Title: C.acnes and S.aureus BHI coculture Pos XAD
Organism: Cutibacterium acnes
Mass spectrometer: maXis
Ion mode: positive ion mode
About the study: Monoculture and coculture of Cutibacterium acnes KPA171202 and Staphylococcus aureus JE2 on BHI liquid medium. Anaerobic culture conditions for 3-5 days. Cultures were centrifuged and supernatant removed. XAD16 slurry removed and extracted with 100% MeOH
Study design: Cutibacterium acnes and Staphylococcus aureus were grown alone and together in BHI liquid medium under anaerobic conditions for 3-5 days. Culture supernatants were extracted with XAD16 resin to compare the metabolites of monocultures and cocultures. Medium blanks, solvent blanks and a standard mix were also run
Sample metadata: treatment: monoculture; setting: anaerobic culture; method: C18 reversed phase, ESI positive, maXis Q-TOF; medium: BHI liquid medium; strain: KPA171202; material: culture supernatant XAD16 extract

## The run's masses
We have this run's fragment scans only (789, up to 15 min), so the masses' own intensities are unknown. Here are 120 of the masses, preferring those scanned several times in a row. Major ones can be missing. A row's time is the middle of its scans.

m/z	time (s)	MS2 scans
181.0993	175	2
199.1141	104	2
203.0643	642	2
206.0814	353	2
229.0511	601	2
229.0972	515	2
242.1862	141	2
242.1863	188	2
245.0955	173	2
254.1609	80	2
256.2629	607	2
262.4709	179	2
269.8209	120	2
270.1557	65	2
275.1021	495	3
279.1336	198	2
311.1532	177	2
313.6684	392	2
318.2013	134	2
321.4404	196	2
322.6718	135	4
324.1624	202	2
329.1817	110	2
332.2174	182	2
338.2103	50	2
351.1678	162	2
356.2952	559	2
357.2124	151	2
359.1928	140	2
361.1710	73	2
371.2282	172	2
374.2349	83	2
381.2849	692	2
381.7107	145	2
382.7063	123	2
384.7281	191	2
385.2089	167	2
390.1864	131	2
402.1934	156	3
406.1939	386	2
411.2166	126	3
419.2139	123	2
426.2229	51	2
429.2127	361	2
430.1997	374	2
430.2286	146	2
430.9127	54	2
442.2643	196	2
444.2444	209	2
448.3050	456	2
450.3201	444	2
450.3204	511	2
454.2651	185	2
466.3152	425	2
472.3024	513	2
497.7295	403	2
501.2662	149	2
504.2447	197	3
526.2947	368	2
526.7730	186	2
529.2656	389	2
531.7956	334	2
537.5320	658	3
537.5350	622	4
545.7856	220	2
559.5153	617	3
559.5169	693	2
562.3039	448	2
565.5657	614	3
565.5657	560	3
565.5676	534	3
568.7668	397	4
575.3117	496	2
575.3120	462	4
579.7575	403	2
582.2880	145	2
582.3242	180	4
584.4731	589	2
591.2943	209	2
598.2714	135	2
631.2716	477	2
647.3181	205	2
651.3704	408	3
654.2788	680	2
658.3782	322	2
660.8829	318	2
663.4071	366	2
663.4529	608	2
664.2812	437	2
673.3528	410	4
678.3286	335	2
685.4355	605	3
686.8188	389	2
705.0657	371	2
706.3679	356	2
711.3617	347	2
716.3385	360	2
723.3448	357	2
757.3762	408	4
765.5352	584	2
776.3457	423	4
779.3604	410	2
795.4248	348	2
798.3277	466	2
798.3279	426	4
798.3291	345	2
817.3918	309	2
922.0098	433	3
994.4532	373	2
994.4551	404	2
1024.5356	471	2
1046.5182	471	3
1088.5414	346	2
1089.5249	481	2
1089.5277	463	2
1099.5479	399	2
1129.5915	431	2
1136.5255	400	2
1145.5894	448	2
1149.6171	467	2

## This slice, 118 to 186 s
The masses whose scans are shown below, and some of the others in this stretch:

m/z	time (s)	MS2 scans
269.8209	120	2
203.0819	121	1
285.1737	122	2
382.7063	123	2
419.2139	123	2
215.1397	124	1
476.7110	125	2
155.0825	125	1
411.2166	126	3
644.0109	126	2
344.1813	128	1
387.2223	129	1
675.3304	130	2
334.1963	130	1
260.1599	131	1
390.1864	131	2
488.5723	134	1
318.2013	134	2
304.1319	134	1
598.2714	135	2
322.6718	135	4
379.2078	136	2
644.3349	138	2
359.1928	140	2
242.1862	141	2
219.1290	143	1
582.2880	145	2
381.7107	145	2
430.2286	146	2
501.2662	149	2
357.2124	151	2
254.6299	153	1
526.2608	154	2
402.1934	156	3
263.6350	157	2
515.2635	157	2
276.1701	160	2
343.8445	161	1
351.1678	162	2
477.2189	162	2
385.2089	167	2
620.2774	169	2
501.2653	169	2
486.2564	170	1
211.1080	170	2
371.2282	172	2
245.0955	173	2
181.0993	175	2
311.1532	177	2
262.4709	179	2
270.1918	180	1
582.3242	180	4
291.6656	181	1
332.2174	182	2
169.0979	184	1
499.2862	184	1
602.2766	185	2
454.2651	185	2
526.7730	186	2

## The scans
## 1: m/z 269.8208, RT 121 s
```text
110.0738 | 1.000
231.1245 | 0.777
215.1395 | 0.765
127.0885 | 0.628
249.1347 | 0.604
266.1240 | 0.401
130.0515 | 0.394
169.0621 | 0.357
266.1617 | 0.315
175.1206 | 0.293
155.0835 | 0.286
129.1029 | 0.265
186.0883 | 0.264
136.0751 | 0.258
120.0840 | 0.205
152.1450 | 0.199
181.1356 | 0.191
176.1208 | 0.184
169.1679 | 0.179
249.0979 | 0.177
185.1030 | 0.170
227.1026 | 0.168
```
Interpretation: No formula scored well. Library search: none.

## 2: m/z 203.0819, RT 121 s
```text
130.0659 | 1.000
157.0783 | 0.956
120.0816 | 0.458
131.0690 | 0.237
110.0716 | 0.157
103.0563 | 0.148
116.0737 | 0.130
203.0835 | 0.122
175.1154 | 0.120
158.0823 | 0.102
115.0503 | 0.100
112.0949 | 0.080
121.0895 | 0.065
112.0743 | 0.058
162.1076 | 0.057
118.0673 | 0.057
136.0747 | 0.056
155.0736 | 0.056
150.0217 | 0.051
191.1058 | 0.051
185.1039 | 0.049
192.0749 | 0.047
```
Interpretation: Ion formula probably C11H11N2O2+. Another ion of the same compound would help confirm this.

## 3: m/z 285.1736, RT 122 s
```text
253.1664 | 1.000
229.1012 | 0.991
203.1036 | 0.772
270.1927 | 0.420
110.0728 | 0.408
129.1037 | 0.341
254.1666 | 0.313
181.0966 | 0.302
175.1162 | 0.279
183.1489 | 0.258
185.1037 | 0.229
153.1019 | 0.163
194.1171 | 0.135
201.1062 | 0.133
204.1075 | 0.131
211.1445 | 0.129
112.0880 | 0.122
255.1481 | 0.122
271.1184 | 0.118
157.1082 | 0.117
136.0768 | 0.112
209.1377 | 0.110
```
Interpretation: Low-mass fragments fit 136.0768 C8H10NO+, 129.1037 C6H13N2O+. No formula scored well. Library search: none.

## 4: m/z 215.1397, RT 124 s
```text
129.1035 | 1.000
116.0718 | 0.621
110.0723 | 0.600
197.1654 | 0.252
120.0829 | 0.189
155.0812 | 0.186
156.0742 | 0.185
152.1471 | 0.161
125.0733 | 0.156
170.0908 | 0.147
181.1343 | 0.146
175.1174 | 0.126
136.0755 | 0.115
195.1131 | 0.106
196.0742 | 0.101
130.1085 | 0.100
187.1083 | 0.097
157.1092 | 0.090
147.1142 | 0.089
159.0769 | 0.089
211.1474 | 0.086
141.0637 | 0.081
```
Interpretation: C10H19N2O3+; most likely C10H18N2O3 as [M+H]+. No structure assigned. This scan alone may not settle the call. (p = 0.74).
Peak assignments:
  116.0718 C5H10NO2+ (C5H9NO lost)
  129.1035 C6H13N2O+ (C4H6O2 lost)
  136.0755 C8H10NO+
  147.1142 C6H15N2O2+ (C4H4O lost)
  159.0769 C6H11N2O3+ (C4H8 lost)
  187.1083 C8H15N2O3+ (C2H4 lost)

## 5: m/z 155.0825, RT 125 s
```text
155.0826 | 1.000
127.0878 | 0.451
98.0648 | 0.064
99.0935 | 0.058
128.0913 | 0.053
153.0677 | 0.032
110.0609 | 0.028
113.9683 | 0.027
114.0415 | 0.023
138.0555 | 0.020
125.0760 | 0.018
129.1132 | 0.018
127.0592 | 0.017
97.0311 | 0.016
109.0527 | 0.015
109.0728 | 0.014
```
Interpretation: Neutral losses: CO to 127.0878. Low-mass fragments fit 127.0878 C6H11N2O+, 110.0609 C6H8NO+. No formula scored well. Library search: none.

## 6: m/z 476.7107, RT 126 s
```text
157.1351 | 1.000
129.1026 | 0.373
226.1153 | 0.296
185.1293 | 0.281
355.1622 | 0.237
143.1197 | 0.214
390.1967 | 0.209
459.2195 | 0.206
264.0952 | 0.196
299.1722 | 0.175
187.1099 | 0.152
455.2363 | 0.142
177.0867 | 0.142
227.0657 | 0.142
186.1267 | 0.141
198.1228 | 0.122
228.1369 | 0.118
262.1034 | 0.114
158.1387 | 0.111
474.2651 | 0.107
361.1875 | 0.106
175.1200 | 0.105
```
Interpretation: Low-mass fragments fit 157.1351 C8H17N2O+. No formula scored well. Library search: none.

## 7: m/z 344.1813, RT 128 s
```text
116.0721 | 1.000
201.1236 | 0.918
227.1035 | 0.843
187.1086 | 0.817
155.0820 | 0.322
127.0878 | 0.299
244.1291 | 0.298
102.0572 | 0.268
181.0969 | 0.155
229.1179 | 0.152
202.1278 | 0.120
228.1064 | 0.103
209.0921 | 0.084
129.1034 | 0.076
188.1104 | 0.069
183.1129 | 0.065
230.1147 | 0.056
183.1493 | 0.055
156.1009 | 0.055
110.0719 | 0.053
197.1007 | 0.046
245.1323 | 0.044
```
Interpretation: C15H26N3O6+; most likely C15H25N3O6 as [M+H]+. No structure assigned. (p = 0.70).
Peak assignments:
  110.0719 C5H8N3+
  116.0721 C5H10NO2+
  127.0878 C6H11N2O+
  129.1034 C6H13N2O+
  155.0820 C7H11N2O2+ (C8H15NO4 lost)
  181.0969 C9H13N2O2+ (C6H13NO4 lost)
  183.1129 C9H15N2O2+ (C6H11NO4 lost)
  183.1493 C10H19N2O+ (C5H7NO5 lost)
  187.1086 C8H15N2O3+ (C7H11NO3 lost)
  201.1236 C9H17N2O3+ (C6H9NO3 lost)
  209.0921 C10H13N2O3+ (C5H13NO3 lost)
  227.1035 C10H15N2O4+ (C5H11NO2 lost)
  230.1147 C9H16N3O4+ (C6H10O2 lost)
  244.1291 C10H18N3O4+ (C5H8O2 lost)

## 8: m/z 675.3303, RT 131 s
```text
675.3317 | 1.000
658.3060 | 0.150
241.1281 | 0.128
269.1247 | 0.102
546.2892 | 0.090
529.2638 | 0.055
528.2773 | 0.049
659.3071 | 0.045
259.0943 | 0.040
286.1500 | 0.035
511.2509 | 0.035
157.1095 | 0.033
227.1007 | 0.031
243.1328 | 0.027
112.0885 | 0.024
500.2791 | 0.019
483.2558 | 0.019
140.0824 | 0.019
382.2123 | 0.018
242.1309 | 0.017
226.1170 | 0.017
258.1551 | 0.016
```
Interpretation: C27H47N8O12+; most likely C27H46N8O12 as [M+H]+. No structure assigned. (p = 0.86).
Peak assignments:
  140.0824 C6H10N3O+
  157.1095 C6H13N4O+
  258.1551 C8H18N8O2+•
  500.2791 C25H36N6O5+•
  546.2892 C22H40N7O9+ (C5H7NO3 lost)
  658.3060 C27H44N7O12+ (NH3 lost)
  675.3317 C27H47N8O12+ (precursor)
Possible structures for C27H46N8O12 [M+H]+ (probability):
  CC(C)CC(NC(=O)C(CCC(=O)O)NC(=O)C(N)CCCN=C(N)N)C(=O)NC(CCC(=O)O)C(=O)NC(CCC(=O)O)C(=O)O (0.16)
  CCC(C)C(NC(=O)C(CCC(=O)O)NC(=O)C(N)CCCNC(=N)N)C(=O)NC(CCC(=O)O)C(=O)NC(CCC(=O)O)C(=O)O (in silico) (0.05)
  something else (0.79)

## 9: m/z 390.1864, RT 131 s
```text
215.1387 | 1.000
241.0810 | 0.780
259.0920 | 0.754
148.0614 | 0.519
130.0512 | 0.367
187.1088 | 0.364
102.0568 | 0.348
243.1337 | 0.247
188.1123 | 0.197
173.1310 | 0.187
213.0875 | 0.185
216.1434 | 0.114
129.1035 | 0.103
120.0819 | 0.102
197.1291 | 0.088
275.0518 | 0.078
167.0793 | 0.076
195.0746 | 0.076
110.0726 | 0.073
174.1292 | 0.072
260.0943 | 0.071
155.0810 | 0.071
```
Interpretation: C16H28N3O8+; most likely C16H27N3O8 as [M+H]+. No structure assigned. (p = 0.99). Class: Polypeptides.
Peak assignments:
  110.0726 C5H8N3+
  120.0819 C8H10N+
  129.1035 C6H13N2O+
  130.0512 C5H8NO3+
  148.0614 C5H10NO4+
  174.1292 C12H16N+
  187.1088 C8H15N2O3+
  197.1291 C10H17N2O2+ (C6H11NO6 lost)
  213.0875 C9H13N2O4+ (C7H15NO4 lost)
  243.1337 C11H19N2O4+ (C5H9NO4 lost)
  275.0518 C9H11N2O8+ (C7H17N lost)
Possible structures for C16H27N3O8 [M+H]+ (probability):
  Ile-Glu-Glu, CCC(C)C(N)C(=O)NC(CCC(=O)O)C(=O)NC(CCC(=O)O)C(=O)O (0.08)
  Leu-Glu-Glu, CC(C)CC(N)C(=O)NC(CCC(=O)O)C(=O)NC(CCC(=O)O)C(=O)O (0.08)
  something else (0.84)

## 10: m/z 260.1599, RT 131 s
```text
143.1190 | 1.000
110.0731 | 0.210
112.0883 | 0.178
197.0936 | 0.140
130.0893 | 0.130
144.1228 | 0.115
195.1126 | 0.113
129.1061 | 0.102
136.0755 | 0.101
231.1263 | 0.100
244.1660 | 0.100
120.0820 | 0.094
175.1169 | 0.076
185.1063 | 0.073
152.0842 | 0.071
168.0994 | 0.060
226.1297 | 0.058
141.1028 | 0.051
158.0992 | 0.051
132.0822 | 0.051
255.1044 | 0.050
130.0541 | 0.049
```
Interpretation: Low-mass fragments fit 143.1190 C7H15N2O+. Ranked ion formulas (unconfirmed): C11H22N3O4+, score 0.24. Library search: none.

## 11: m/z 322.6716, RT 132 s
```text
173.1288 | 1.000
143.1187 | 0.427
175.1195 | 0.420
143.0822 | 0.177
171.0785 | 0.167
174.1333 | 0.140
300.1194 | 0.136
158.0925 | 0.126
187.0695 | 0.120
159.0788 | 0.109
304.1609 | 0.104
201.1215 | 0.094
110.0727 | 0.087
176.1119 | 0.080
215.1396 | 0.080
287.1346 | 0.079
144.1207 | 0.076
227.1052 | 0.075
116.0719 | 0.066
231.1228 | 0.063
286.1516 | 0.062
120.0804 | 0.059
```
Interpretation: Low-mass fragments fit 116.0719 C5H10NO2+. No formula scored well. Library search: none.

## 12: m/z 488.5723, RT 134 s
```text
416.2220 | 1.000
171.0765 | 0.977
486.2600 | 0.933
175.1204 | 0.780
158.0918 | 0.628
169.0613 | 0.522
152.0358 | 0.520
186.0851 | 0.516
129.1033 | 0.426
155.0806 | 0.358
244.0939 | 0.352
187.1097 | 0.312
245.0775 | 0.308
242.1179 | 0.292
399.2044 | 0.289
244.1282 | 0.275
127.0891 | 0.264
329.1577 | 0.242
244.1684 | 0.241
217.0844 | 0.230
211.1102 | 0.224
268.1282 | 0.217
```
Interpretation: Low-mass fragments fit 169.0613 C7H9N2O3+, 129.1033 C6H13N2O+. No formula scored well. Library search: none.

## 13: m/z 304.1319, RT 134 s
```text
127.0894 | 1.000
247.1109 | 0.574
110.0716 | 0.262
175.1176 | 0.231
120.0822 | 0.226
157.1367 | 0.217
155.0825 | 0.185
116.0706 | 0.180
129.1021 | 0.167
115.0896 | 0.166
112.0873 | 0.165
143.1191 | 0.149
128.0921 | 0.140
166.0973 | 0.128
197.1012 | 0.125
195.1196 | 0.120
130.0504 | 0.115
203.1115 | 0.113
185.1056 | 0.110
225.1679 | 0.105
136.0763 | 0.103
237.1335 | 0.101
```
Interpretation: Low-mass fragments fit 143.1191 C7H15N2O+, 130.0504 C5H8NO3+, 120.0822 C8H10N+, 116.0706 C5H10NO2+. No formula scored well. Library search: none.

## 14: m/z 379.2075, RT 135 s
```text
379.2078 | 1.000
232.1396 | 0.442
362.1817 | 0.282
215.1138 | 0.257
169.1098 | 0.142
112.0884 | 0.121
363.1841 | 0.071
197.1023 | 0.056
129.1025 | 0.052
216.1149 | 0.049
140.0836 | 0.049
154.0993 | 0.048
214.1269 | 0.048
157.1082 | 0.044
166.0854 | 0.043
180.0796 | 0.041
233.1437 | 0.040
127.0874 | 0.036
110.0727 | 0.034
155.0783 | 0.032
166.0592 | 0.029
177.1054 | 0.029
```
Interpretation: No formula scored well. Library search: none.

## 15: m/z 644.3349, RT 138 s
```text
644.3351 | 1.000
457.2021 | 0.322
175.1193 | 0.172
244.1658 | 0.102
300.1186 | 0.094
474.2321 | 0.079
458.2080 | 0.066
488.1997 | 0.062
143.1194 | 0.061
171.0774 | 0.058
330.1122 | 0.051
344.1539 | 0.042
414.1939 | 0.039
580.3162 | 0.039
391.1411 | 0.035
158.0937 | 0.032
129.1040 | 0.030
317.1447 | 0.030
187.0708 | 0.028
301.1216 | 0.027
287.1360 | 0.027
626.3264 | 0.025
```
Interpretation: C26H46N9O10+; most likely C26H45N9O10 as [M+H]+. No structure assigned. (p = 0.79).
Peak assignments:
  143.1194 C7H15N2O+
  158.0937 C6H12N3O2+
  171.0774 C7H11N2O3+
  175.1193 C6H15N4O2+
  244.1658 C11H22N3O3+
  488.1997 C19H30N5O10+ (C7H16N4 lost)
  626.3264 C26H44N9O9+ (H2O lost)
  644.3351 C26H46N9O10+ (precursor)

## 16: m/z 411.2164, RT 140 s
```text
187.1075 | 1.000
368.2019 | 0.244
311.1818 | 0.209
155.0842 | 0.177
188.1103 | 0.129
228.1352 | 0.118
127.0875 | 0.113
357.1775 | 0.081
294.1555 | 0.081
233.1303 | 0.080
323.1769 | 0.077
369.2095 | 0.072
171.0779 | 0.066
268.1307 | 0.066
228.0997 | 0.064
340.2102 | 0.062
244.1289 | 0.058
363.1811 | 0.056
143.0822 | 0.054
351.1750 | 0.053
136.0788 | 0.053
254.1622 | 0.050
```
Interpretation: Low-mass fragments fit 143.0822 C6H11N2O2+, 127.0875 C6H11N2O+. No formula scored well. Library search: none.

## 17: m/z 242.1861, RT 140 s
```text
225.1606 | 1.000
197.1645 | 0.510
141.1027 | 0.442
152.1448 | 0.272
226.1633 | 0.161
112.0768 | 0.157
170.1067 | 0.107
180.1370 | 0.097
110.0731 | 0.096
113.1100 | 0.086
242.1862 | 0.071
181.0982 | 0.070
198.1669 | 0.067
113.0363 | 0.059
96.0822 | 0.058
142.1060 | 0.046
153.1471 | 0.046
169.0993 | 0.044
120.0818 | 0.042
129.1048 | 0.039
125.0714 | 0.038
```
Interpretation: C12H24N3O2+; most likely C12H23N3O2 as [M+H]+. No structure assigned. (p = 0.85).
Peak assignments:
  96.0822 C6H10N+ (C6H14N2O2 lost)
  112.0768 C6H10NO+ (C6H14N2O lost)
  120.0818 C8H10N+
  141.1027 C7H13N2O+ (C5H11NO lost)
  152.1448 C10H18N+ (C2H6N2O2 lost)
  225.1606 C12H21N2O2+ (NH3 lost)
  242.1862 C12H24N3O2+ (precursor)
Possible structures for C12H23N3O2 [M+H]+ (probability):
  3-(4-aminobutyl)-6-(2-methylpropyl)piperazine-2,5-dione, CC(C)CC1NC(=O)C(CCCCN)NC1=O (0.25)
  3-(4-aminobutyl)-6-[(2S)-butan-2-yl]piperazine-2,5-dione, CCC(C)C1NC(=O)C(CCCCN)NC1=O (in silico) (0.06)
  something else (0.69)

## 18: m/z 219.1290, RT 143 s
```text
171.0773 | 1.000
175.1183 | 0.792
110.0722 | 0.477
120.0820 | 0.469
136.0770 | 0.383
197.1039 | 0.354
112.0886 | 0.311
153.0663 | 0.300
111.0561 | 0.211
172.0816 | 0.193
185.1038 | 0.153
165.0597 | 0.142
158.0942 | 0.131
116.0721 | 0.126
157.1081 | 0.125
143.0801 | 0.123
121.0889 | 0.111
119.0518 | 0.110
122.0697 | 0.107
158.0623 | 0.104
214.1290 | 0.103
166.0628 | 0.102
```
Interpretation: No formula scored well. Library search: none.

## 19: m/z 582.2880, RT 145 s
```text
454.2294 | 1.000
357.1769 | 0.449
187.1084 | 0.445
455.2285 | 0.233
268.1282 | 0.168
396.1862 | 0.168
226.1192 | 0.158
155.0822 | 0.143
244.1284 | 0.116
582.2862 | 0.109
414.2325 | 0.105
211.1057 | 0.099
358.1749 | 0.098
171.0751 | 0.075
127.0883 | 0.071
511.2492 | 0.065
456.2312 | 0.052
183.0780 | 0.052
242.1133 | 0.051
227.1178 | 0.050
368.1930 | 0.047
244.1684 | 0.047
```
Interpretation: C25H40N7O9+; most likely C25H39N7O9 as [M+H]+. No structure assigned. (p = 0.75).
Peak assignments:
  155.0822 C7H11N2O2+
  183.0780 C8H11N2O3+
  187.1084 C8H15N2O3+
  211.1057 C5H15N4O5+
  226.1192 C10H16N3O3+
  244.1284 C8H16N6O3+•
  358.1749 C14H24N5O6+
  396.1862 C12H26N7O8+ (C13H14O lost)
  414.2325 C13H32N7O8+ (C12H8O lost)
  582.2862 C25H40N7O9+ (precursor)
Possible structures for C25H39N7O9 [M+H]+ (probability):
  CC(N)C(=O)NCC(=O)N1CCCC1C(=O)N1CC(O)CC1C(=O)NCC(=O)N1CCCC1C(=O)NC(C)C(=O)O (in silico) (0.16)
  something else (0.84)

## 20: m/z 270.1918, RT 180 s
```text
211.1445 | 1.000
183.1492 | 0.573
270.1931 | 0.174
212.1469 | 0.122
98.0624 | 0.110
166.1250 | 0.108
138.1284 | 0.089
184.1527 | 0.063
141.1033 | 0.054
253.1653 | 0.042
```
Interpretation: [M+H]+ of C12H23N5O2; a weak lead is cyclo(L-Leu-Arg), CC(C)CC1NC(=O)C(CCCNC(=N)N)NC1=O or something close to it. (p = 0.51). Class: Carboxylic acids and derivatives.
Peak assignments:
  138.1284 C9H16N+ (C3H8N4O2 lost)
  141.1033 C7H13N2O+ (C5H11N3O lost)
  183.1492 C10H19N2O+ (C2H5N3O lost)
  211.1445 C11H19N2O2+ (CH5N3 lost)
  270.1931 C12H24N5O2+ (precursor)
Possible structures for C12H23N5O2 [M+H]+ (probability):
  cyclo(L-Leu-Arg), CC(C)CC1NC(=O)C(CCCNC(=N)N)NC1=O (0.36)
  CCC(C)C1NC(=O)C(CCCNC(=N)N)NC1=O (in silico) (0.08)
  something else (0.56)

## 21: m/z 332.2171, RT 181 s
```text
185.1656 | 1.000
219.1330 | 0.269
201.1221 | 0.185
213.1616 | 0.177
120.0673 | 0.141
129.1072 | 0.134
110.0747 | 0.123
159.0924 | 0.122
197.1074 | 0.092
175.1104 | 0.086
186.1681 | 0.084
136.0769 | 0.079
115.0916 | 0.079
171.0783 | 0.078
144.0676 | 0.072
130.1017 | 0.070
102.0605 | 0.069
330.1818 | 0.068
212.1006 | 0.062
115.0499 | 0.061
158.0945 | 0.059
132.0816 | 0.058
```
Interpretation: Ion formula probably C15H30N3O5+. This scan alone may not settle the call. (p = 0.86).
Peak assignments:
  115.0499 C4H7N2O2+
  132.0816 C9H10N+
  136.0769 C8H10NO+
  159.0924 C10H11N2+
  171.0783 C7H11N2O3+ (C8H19NO2 lost)
  185.1656 C10H21N2O+ (C5H9NO4 lost)
  213.1616 C11H21N2O2+ (C4H9NO3 lost)

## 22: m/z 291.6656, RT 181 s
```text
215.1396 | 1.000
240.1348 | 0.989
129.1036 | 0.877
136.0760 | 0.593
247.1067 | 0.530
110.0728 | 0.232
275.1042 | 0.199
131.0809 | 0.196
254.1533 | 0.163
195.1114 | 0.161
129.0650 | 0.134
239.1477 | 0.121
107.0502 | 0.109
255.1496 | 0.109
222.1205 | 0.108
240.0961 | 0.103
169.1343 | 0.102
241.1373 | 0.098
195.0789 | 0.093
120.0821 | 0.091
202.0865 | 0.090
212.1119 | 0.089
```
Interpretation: No formula scored well. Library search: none.

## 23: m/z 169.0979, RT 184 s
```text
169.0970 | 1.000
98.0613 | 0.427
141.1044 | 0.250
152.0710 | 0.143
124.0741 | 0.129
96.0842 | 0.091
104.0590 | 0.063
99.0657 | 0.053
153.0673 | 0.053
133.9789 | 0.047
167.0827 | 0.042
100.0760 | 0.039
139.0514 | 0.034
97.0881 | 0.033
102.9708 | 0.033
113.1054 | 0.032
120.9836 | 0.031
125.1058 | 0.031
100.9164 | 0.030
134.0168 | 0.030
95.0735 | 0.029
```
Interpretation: C8H13N2O2+; most likely C8H12N2O2 as [M+H]+. No structure assigned. This scan alone may not settle the call. (p = 0.90).
Peak assignments:
  98.0613 C5H8NO+ (C3H5NO lost)
  100.0760 C5H10NO+ (C3H3NO lost)
  139.0514 C6H7N2O2+ (C2H6 lost)
  152.0710 C8H10NO2+ (NH3 lost)
  153.0673 C7H9N2O2+ (CH4 lost)
  169.0970 C8H13N2O2+ (precursor)
Possible structures for C8H12N2O2 [M+H]+ (probability):
  Cyclo(-Ala-Pro), CC1N=C(O)C2CCCN2C1=O (0.47)
  3-methyl-6-propan-2-ylidenepiperazine-2,5-dione, CC(C)=C1NC(=O)C(C)NC1=O (0.08)
  CC1C(=O)NC(=O)C2CCCN12 (0.03)
  something else (0.42)

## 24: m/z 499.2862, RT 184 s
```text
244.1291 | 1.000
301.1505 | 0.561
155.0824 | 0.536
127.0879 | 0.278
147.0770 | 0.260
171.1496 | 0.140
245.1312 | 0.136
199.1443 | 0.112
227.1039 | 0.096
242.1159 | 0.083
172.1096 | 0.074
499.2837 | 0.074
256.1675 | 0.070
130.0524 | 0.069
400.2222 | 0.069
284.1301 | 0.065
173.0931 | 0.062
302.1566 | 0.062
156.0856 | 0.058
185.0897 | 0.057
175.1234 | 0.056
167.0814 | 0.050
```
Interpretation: C22H39N6O7+; most likely C22H38N6O7 as [M+H]+. No structure assigned. (p = 0.85). Class: Polypeptides.
Peak assignments:
  127.0879 C6H11N2O+
  147.0770 C5H11N2O3+
  155.0824 C7H11N2O2+
  171.1496 C9H19N2O+
  172.1096 C7H14N3O2+
  173.0931 C7H13N2O3+
  175.1234 C11H15N2+
  199.1443 C10H19N2O2+
  256.1675 C12H22N3O3+
  301.1505 C12H21N4O5+ (C10H18N2O2 lost)
  400.2222 C17H30N5O6+ (C5H9NO lost)
Possible structures for C22H38N6O7 [M+H]+ (probability):
  CC(C)C(N)C(=O)NC(C(=O)NCC(=O)N1CCCC1C(=O)NC(CCC(N)=O)C(=O)O)C(C)C (in silico) (0.17)
  something else (0.83)

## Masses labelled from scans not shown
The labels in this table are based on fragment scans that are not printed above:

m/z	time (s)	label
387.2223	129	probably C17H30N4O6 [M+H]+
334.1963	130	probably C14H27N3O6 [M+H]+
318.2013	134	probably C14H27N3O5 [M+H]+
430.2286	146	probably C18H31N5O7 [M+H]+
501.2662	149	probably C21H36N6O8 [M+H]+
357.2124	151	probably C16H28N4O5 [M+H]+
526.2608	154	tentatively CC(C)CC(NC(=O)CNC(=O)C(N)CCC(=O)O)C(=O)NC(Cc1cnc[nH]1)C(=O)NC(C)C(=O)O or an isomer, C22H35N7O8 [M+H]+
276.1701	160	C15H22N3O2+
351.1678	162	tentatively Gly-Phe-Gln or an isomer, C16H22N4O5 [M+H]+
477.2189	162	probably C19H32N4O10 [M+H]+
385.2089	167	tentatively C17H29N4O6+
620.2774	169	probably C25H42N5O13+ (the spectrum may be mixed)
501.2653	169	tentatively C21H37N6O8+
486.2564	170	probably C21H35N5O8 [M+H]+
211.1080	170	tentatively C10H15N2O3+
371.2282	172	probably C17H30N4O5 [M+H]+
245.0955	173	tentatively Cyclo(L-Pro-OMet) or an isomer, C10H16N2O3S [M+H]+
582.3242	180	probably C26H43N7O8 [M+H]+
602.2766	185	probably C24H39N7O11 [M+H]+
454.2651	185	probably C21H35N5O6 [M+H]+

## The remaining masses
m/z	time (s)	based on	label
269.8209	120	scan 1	unknown
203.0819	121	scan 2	tentatively C11H11N2O2+
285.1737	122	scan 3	unknown
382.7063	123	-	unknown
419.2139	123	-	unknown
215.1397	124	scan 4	probably C10H18N2O3 [M+H]+
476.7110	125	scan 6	unknown
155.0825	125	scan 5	unknown
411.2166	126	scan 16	unknown
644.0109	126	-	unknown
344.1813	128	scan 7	probably C15H25N3O6 [M+H]+
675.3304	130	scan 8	probably C27H46N8O12 [M+H]+
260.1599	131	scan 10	unknown
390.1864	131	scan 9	probably C16H27N3O8 [M+H]+
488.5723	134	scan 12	unknown
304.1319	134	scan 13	unknown
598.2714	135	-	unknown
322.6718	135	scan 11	unknown
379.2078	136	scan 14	unknown
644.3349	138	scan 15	probably C26H45N9O10 [M+H]+
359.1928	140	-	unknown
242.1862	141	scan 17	probably C12H23N3O2 [M+H]+
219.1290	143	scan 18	unknown
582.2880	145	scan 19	probably C25H39N7O9 [M+H]+
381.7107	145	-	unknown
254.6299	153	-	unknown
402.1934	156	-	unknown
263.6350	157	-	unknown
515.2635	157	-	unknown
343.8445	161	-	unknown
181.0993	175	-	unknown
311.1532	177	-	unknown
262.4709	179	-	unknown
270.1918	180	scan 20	tentatively cyclo(L-Leu-Arg) or an isomer, C12H23N5O2 [M+H]+
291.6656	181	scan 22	unknown
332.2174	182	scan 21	tentatively C15H30N3O5+
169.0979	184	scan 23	probably C8H12N2O2 [M+H]+
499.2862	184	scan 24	probably C22H38N6O7 [M+H]+
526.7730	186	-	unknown